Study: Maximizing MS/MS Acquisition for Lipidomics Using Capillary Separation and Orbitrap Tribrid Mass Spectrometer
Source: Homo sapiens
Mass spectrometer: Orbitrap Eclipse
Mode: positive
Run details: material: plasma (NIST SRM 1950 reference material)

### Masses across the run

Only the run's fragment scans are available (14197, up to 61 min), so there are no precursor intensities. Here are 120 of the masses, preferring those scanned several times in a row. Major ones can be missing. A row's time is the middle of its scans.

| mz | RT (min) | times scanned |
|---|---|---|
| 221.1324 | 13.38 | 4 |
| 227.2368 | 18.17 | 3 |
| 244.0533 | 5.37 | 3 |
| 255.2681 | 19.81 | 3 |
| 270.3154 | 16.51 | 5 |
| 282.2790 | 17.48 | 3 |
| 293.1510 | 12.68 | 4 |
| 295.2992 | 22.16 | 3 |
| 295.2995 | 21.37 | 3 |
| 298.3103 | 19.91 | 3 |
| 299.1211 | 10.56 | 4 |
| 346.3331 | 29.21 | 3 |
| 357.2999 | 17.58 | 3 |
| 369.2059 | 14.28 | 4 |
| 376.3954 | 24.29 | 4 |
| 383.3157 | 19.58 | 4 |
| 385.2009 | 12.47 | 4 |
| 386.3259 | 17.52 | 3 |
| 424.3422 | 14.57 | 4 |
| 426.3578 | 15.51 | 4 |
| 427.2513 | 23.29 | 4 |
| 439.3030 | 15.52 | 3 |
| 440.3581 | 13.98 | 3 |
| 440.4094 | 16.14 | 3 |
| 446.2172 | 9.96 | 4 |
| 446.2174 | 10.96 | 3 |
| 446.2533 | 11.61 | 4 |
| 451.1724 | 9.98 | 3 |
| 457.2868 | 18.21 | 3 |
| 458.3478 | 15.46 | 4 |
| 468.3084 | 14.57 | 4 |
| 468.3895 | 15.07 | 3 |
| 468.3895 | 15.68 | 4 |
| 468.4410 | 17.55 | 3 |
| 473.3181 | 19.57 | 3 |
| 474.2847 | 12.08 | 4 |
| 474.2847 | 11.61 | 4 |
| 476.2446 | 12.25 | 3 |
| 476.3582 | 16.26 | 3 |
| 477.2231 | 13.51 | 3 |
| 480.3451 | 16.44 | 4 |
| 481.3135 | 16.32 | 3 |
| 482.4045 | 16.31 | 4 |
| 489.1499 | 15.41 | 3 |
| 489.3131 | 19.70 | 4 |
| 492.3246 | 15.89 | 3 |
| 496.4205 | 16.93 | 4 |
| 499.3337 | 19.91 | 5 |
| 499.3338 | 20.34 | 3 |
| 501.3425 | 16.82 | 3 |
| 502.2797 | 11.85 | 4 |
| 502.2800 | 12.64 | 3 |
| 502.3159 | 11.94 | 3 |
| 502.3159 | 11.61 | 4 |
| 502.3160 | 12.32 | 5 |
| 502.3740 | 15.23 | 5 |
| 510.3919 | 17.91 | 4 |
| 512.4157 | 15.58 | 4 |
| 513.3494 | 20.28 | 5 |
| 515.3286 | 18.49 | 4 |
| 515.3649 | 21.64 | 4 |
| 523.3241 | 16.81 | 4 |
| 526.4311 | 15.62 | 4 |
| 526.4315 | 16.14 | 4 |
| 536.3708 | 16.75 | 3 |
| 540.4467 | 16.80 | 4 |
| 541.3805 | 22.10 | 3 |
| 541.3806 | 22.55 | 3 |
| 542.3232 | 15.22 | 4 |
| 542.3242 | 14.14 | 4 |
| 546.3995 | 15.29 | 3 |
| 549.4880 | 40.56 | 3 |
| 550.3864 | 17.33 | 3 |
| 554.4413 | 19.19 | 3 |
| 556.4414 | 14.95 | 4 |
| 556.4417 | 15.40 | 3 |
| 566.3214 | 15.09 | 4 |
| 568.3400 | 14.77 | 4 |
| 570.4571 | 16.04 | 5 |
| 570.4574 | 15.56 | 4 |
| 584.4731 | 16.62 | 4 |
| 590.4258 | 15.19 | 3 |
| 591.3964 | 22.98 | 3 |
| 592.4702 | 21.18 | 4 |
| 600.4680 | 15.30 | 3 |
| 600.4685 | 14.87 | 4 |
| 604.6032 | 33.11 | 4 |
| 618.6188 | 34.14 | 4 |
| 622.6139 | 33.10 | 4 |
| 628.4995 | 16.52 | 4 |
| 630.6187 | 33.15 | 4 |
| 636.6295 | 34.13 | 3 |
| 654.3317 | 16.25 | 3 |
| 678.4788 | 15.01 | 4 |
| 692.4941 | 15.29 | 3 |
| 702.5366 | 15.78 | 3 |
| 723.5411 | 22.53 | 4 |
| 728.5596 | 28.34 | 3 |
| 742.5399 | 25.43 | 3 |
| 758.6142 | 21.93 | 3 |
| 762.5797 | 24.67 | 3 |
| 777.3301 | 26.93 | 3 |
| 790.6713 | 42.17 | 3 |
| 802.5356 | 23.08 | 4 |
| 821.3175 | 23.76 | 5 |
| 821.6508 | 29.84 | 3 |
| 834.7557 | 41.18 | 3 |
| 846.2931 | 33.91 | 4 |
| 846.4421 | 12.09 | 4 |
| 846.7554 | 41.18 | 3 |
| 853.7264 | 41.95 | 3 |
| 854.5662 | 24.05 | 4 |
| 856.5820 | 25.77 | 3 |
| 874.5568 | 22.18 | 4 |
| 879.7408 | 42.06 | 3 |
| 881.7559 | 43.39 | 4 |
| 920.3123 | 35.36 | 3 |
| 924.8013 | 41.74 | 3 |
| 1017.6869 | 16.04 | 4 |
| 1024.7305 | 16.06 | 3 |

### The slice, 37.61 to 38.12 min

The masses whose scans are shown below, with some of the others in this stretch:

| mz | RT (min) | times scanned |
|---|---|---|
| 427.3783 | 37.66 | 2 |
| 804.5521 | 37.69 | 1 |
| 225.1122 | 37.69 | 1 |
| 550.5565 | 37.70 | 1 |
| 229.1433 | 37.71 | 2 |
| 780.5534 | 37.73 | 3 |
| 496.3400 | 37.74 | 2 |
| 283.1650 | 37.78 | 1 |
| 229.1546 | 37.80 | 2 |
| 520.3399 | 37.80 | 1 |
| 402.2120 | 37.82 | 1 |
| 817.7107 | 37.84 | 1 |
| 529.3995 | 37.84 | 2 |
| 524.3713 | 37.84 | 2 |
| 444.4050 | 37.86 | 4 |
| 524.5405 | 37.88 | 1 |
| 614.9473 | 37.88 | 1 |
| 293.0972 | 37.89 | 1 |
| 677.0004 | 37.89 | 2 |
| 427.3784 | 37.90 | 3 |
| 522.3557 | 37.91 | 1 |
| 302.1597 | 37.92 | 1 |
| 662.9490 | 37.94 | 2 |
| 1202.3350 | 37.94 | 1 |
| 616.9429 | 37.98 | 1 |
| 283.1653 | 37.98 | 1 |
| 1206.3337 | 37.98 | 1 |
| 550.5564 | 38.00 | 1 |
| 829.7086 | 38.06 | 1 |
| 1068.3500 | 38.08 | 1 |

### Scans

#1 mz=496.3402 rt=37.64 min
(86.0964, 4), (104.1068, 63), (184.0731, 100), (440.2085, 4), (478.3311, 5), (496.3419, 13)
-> Fragments are those of a lysophosphatidylcholine. Mass fits LPC 16:0, C24H50NO7P, as [M+H]+.
Peak formulas, by exact mass: 496.3419 = C24H51NO7P+ (precursor); 184.0731 = C5H15NO4P+; 104.1068 = C5H14NO+; 86.0964 = C5H12N+

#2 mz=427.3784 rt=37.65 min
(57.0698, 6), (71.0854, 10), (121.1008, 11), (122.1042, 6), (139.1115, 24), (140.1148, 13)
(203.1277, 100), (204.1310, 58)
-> C26H51O4+; most likely C26H50O4 as [M+H]+. No structure assigned. Likely class: Fatty Acyls.
Peak formulas, by exact mass: 203.1277 = C10H19O4+; 139.1115 = C9H15O+; 121.1008 = C9H13+; 71.0854 = C5H11+; 57.0698 = C4H9+

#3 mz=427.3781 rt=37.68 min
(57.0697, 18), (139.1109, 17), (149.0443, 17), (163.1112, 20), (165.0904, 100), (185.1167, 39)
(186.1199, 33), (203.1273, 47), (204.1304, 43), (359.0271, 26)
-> C26H51O4+; most likely C26H50O4 as [M+H]+. No structure assigned.
Peak formulas, by exact mass: 203.1273 = C10H19O4+; 185.1167 = C10H17O3+; 165.0904 = C10H13O2+; 163.1112 = C11H15O+; 139.1109 = C9H15O+; 57.0697 = C4H9+
Chance of each structure for C26H50O4 [M+H]+: Dioctyl sebacate, CCCCCCCCOC(=O)CCCCCCCCC(=O)OCCCCCCCC: 25%; bis (2ethylhexyl) sebacate, CCCCC(CC)COC(=O)CCCCCCCCC(=O)OCC(CC)CCCC: 22%; bis(6-methylheptyl) decanedioate, CC(C)CCCCCOC(=O)CCCCCCCCC(=O)OCCCCCC(C)C: 4%; other: 49%

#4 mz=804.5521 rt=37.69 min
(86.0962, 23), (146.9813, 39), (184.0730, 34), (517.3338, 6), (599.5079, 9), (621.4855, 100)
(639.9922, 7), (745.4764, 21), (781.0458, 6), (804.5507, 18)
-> C44H80NNaO8P+; most likely C44H80NO8P as [M+Na]+. No structure assigned. Likely class: Glycerophospholipids.
Peak formulas, by exact mass: 804.5507 = C44H80NNaO8P+ (precursor); 745.4764 = C41H71NaO8P+ (loss of C3H9N); 146.9813 = C2H5NaO4P+; 86.0962 = C5H12N+

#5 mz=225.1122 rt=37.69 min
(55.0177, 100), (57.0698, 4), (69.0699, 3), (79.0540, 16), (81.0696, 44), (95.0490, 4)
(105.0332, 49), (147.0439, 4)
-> Composition C12H17O4+; not identified further.
Peak formulas, by exact mass: 147.0439 = C9H7O2+; 105.0332 = C7H5O+; 95.0490 = C6H7O+; 81.0696 = C6H9+; 79.0540 = C6H7+; 57.0698 = C4H9+; 55.0177 = C3H3O+

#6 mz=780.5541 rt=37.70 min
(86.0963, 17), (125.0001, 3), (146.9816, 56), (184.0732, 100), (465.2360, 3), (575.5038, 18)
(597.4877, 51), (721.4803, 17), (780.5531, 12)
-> Composition C42H80NNaO8P+; not identified further. Likely class: Glycerophospholipids.
Peak formulas, by exact mass: 780.5531 = C42H80NNaO8P+ (precursor); 597.4877 = C39H65O4+; 146.9816 = C2H5NaO4P+; 86.0963 = C5H12N+

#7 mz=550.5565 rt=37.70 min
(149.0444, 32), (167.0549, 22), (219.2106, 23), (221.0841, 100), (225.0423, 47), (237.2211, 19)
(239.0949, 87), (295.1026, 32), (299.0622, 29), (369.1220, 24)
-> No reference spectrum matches. No formula scored well.

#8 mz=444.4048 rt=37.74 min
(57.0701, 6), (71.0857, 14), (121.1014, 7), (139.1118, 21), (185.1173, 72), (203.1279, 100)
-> Composition C26H54NO4+; not identified further.
Peak formulas, by exact mass: 203.1279 = C10H19O4+; 185.1173 = C10H17O3+; 139.1118 = C9H15O+; 121.1014 = C9H13+; 71.0857 = C5H11+; 57.0701 = C4H9+

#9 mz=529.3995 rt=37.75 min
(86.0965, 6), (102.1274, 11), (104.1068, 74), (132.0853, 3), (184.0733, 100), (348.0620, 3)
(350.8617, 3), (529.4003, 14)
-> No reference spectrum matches. No formula scored well. Fragments with one fitting formula: 104.1068 C5H14NO+, 102.1274 C6H16N+, 86.0965 C5H12N+.

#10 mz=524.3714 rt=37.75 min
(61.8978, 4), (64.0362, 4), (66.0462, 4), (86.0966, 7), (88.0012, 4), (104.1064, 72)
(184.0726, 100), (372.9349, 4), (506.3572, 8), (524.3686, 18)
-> [M+H]+ of LPC 18:0, C26H54NO7P (rule-based lipid annotation).
Peak formulas, by exact mass: 524.3686 = C26H55NO7P+ (precursor); 506.3572 = C26H53NO6P+ (loss of H2O); 184.0726 = C5H15NO4P+; 104.1064 = C5H14NO+; 86.0966 = C5H12N+

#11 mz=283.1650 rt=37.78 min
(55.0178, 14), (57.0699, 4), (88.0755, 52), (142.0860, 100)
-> Tentative composition C14H23N2O4+.
Peak formulas, by exact mass: 142.0860 = C7H12NO2+; 88.0755 = C4H10NO+; 57.0699 = C4H9+; 55.0178 = C3H3O+

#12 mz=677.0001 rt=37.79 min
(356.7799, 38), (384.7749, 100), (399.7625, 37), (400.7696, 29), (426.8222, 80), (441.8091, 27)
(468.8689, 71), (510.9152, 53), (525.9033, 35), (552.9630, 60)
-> Reads as inorganic or metal-containing ion.

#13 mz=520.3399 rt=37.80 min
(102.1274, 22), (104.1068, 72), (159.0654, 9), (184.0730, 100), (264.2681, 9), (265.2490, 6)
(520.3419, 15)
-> LPC 18:2, C26H50NO7P, [M+H]+; lysophosphatidylcholine by its class-specific fragments.
Peak formulas, by exact mass: 520.3419 = C26H51NO7P+ (precursor); 264.2681 = C18H34N+; 184.0730 = C5H15NO4P+; 159.0654 = C7H11O4+; 104.1068 = C5H14NO+; 102.1274 = C6H16N+

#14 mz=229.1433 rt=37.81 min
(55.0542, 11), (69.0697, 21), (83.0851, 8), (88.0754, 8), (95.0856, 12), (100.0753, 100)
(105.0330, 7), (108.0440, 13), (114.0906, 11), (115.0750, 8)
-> Tentative composition C12H21O4+. This spectrum alone may not be enough to confirm it. Some main peaks are unassigned, so the spectrum may be mixed.

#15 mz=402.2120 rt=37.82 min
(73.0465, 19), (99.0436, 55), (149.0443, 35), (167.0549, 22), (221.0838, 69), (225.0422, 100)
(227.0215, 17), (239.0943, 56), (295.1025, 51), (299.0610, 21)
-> Reads as siloxane background ion.

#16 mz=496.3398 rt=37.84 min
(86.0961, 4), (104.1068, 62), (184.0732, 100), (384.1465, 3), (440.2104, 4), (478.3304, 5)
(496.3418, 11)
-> Lipid: LPC 16:0 (C24H50NO7P, [M+H]+).
Peak formulas, by exact mass: 496.3418 = C24H51NO7P+ (precursor); 184.0732 = C5H15NO4P+; 104.1068 = C5H14NO+

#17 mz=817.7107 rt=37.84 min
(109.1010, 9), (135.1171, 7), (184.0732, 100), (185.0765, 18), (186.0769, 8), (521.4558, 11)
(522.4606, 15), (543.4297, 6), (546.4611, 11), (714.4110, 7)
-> A weak lead: SM 42:1;O2, C47H95N2O6P, [M+H]+. What was isolated is the M+2 isotope of that ion.

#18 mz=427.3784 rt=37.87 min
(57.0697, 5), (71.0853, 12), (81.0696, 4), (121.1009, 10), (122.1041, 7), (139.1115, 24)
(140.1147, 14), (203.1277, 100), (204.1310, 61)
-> C26H51O4+; most likely C26H50O4 as [M+H]+. No structure assigned. Likely class: Fatty Acyls.
Peak formulas, by exact mass: 203.1277 = C10H19O4+; 139.1115 = C9H15O+; 121.1009 = C9H13+; 81.0696 = C6H9+; 71.0853 = C5H11+; 57.0697 = C4H9+

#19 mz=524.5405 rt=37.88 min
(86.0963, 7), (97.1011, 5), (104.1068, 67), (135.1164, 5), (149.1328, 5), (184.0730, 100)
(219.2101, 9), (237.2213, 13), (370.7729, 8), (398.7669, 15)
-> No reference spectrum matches. No formula scored well. Fragments with one fitting formula: 104.1068 C5H14NO+, 97.1011 C7H13+, 86.0963 C5H12N+.

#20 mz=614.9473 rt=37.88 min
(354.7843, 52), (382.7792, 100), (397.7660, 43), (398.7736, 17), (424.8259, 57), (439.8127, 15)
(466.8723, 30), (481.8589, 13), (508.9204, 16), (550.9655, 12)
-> Reads as inorganic or metal-containing ion.

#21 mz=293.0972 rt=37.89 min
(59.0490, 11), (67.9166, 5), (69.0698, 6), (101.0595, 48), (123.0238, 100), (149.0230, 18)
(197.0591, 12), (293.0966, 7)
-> C19H14FO2+; most likely C19H13FO2 as [M+H]+. No structure assigned. Likely class: Benzene and substituted derivatives.
Peak formulas, by exact mass: 293.0966 = C19H14FO2+ (precursor); 197.0591 = C13H9O2+ (loss of C6H5F); 123.0238 = C7H4FO+; 59.0490 = C3H7O+
Chance of each structure for C19H13FO2 [M+H]+: (2-fluorophenyl)-(4-phenoxyphenyl)methanone, O=C(c1ccc(Oc2ccccc2)cc1)c1ccccc1F: 13%; (4-fluorophenyl)-(4-phenoxyphenyl)methanone, O=C(c1ccc(F)cc1)c1ccc(Oc2ccccc2)cc1: 5%; other: 82%

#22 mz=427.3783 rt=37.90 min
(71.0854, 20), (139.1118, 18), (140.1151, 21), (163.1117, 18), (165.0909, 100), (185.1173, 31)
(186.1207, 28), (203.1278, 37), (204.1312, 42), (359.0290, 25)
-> C26H51O4+; most likely C26H50O4 as [M+H]+. No structure assigned. Likely class: Fatty Acyls.
Peak formulas, by exact mass: 203.1278 = C10H19O4+; 185.1173 = C10H17O3+; 165.0909 = C10H13O2+; 163.1117 = C11H15O+; 139.1118 = C9H15O+; 71.0854 = C5H11+
Chance of each structure for C26H50O4 [M+H]+: Dioctyl sebacate, CCCCCCCCOC(=O)CCCCCCCCC(=O)OCCCCCCCC: 25%; bis (2ethylhexyl) sebacate, CCCCC(CC)COC(=O)CCCCCCCCC(=O)OCC(CC)CCCC: 22%; bis(6-methylheptyl) decanedioate, CC(C)CCCCCOC(=O)CCCCCCCCC(=O)OCCCCCC(C)C: 4%; other: 49%

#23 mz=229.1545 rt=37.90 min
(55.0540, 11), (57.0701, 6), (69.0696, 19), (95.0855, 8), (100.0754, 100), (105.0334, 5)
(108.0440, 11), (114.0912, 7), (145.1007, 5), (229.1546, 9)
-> Tentative composition C11H21N2O3+.
Peak formulas, by exact mass: 229.1546 = C11H21N2O3+ (precursor); 114.0912 = C6H12NO+; 108.0440 = C6H6NO+; 105.0334 = C7H5O+; 100.0754 = C5H10NO+; 95.0855 = C7H11+; 69.0696 = C5H9+; 57.0701 = C4H9+; 55.0540 = C4H7+

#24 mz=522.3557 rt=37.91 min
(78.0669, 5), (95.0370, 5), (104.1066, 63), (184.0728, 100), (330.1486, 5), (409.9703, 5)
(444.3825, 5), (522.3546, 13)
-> Lipid: LPC 18:1 (C26H52NO7P, [M+H]+).
Peak formulas, by exact mass: 522.3546 = C26H53NO7P+ (precursor); 184.0728 = C5H15NO4P+; 104.1066 = C5H14NO+

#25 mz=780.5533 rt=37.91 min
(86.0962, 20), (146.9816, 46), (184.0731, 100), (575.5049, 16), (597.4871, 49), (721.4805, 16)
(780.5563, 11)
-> Composition C42H80NNaO8P+; not identified further. Likely class: Glycerophospholipids.
Peak formulas, by exact mass: 780.5563 = C42H80NNaO8P+ (precursor); 597.4871 = C39H65O4+; 575.5049 = C40H65NO+•; 146.9816 = C2H5NaO4P+; 86.0962 = C5H12N+

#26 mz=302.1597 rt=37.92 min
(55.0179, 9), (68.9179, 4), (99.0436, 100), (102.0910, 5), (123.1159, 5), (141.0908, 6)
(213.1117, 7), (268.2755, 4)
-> Composition C14H24NO6+; not identified further.
Peak formulas, by exact mass: 213.1117 = C11H17O4+ (loss of C3H7NO2); 141.0908 = C8H13O2+; 123.1159 = C9H15+; 99.0436 = C5H7O2+; 55.0179 = C3H3O+

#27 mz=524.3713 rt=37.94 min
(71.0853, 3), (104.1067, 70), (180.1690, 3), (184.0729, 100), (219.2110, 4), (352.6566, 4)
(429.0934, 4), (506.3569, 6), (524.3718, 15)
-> LPC 18:0, C26H54NO7P, [M+H]+; lysophosphatidylcholine by its class-specific fragments.
Peak formulas, by exact mass: 524.3718 = C26H55NO7P+ (precursor); 184.0729 = C5H15NO4P+; 104.1067 = C5H14NO+

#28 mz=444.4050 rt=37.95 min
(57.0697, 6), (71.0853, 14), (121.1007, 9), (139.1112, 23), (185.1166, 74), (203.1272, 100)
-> Composition C26H54NO4+; not identified further. Likely class: Fatty Acyls.
Peak formulas, by exact mass: 203.1272 = C10H19O4+; 185.1166 = C10H17O3+; 139.1112 = C9H15O+; 121.1007 = C9H13+; 71.0853 = C5H11+; 57.0697 = C4H9+

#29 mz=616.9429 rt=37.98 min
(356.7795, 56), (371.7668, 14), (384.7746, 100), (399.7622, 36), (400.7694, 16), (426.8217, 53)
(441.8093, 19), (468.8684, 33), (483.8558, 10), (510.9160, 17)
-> Reads as inorganic or metal-containing ion.

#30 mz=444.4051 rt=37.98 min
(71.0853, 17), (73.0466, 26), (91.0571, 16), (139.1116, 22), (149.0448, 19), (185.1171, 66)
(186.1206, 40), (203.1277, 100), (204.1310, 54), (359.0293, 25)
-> C26H54NO4+; most likely C26H50O4 as [M+NH4]+. No structure assigned. Likely class: Fatty Acyls.
Peak formulas, by exact mass: 203.1277 = C10H19O4+; 185.1171 = C10H17O3+; 139.1116 = C9H15O+; 71.0853 = C5H11+

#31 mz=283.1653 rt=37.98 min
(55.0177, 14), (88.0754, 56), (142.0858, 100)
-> Tentative composition C14H23N2O4+.
Peak formulas, by exact mass: 142.0858 = C7H12NO2+; 88.0754 = C4H10NO+; 55.0177 = C3H3O+

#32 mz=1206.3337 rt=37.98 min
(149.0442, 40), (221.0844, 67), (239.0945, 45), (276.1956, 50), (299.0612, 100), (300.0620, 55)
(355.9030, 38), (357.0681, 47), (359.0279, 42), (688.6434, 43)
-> Reads as siloxane background ion. This scan alone may not settle the call.

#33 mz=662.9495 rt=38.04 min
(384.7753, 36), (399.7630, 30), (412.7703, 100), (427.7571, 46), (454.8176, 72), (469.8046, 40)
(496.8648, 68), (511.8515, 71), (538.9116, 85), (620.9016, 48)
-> Reads as inorganic or metal-containing ion.

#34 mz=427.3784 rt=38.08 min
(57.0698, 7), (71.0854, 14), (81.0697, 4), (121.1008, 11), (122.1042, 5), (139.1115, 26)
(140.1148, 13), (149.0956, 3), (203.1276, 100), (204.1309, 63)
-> C26H51O4+; most likely C26H50O4 as [M+H]+. No structure assigned.
Peak formulas, by exact mass: 203.1276 = C10H19O4+; 139.1115 = C9H15O+; 121.1008 = C9H13+; 81.0697 = C6H9+; 71.0854 = C5H11+; 57.0698 = C4H9+

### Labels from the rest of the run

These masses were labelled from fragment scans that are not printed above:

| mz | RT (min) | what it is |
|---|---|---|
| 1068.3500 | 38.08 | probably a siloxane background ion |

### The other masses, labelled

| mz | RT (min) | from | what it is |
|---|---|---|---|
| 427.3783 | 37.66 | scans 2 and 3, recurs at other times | probably C26H50O4 [M+H]+ (perhaps background, or a peak's tail) |
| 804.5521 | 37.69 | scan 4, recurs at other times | probably C44H80NO8P [M+Na]+ (perhaps background, or a peak's tail) |
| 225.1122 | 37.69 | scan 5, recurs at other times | C12H17O4+ (perhaps background, or a peak's tail) |
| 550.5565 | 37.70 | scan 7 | unknown |
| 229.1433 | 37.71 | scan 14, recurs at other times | tentatively C12H21O4+ (the spectrum may be mixed) (perhaps background, or a peak's tail) |
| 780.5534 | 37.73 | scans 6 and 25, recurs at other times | C42H80NNaO8P+ (perhaps background, or a peak's tail) |
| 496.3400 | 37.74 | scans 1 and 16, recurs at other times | LPC 16:0, C24H50NO7P [M+H]+ (perhaps background, or a peak's tail) |
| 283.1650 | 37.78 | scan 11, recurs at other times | tentatively C14H23N2O4+ (perhaps background, or a peak's tail) |
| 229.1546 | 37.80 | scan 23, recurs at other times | tentatively C11H21N2O3+ (perhaps background, or a peak's tail) |
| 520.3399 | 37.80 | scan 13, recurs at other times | LPC 18:2, C26H50NO7P [M+H]+ (perhaps background, or a peak's tail) |
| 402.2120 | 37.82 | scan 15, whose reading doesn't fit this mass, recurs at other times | unknown (perhaps background, or a peak's tail) |
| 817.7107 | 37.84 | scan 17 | perhaps an isotope peak of C47H96N2O6P+ |
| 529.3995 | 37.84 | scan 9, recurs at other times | unknown (perhaps background, or a peak's tail) |
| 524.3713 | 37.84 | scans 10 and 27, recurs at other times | LPC 18:0, C26H54NO7P [M+H]+ (perhaps background, or a peak's tail) |
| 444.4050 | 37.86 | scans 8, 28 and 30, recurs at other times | probably C26H50O4 [M+NH4]+ (perhaps background, or a peak's tail) |
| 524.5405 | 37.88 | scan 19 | unknown |
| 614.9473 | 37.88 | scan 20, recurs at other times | probably an inorganic or metal-containing ion (perhaps background, or a peak's tail) |
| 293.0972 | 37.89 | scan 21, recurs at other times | probably C19H13FO2 [M+H]+ (perhaps background, or a peak's tail) |
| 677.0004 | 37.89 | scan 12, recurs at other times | probably an inorganic or metal-containing ion (perhaps background, or a peak's tail) |
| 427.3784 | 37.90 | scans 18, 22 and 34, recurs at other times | probably C26H50O4 [M+H]+ (perhaps background, or a peak's tail) |
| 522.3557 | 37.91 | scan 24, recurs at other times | LPC 18:1, C26H52NO7P [M+H]+ (perhaps background, or a peak's tail) |
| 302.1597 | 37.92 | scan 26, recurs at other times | C14H24NO6+ (perhaps background, or a peak's tail) |
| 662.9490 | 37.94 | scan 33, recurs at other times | probably an inorganic or metal-containing ion (perhaps background, or a peak's tail) |
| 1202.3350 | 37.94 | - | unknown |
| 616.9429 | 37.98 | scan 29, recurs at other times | probably an inorganic or metal-containing ion (perhaps background, or a peak's tail) |
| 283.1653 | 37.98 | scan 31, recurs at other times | tentatively C14H23N2O4+ (perhaps background, or a peak's tail) |
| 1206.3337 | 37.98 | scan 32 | probably a siloxane background ion |
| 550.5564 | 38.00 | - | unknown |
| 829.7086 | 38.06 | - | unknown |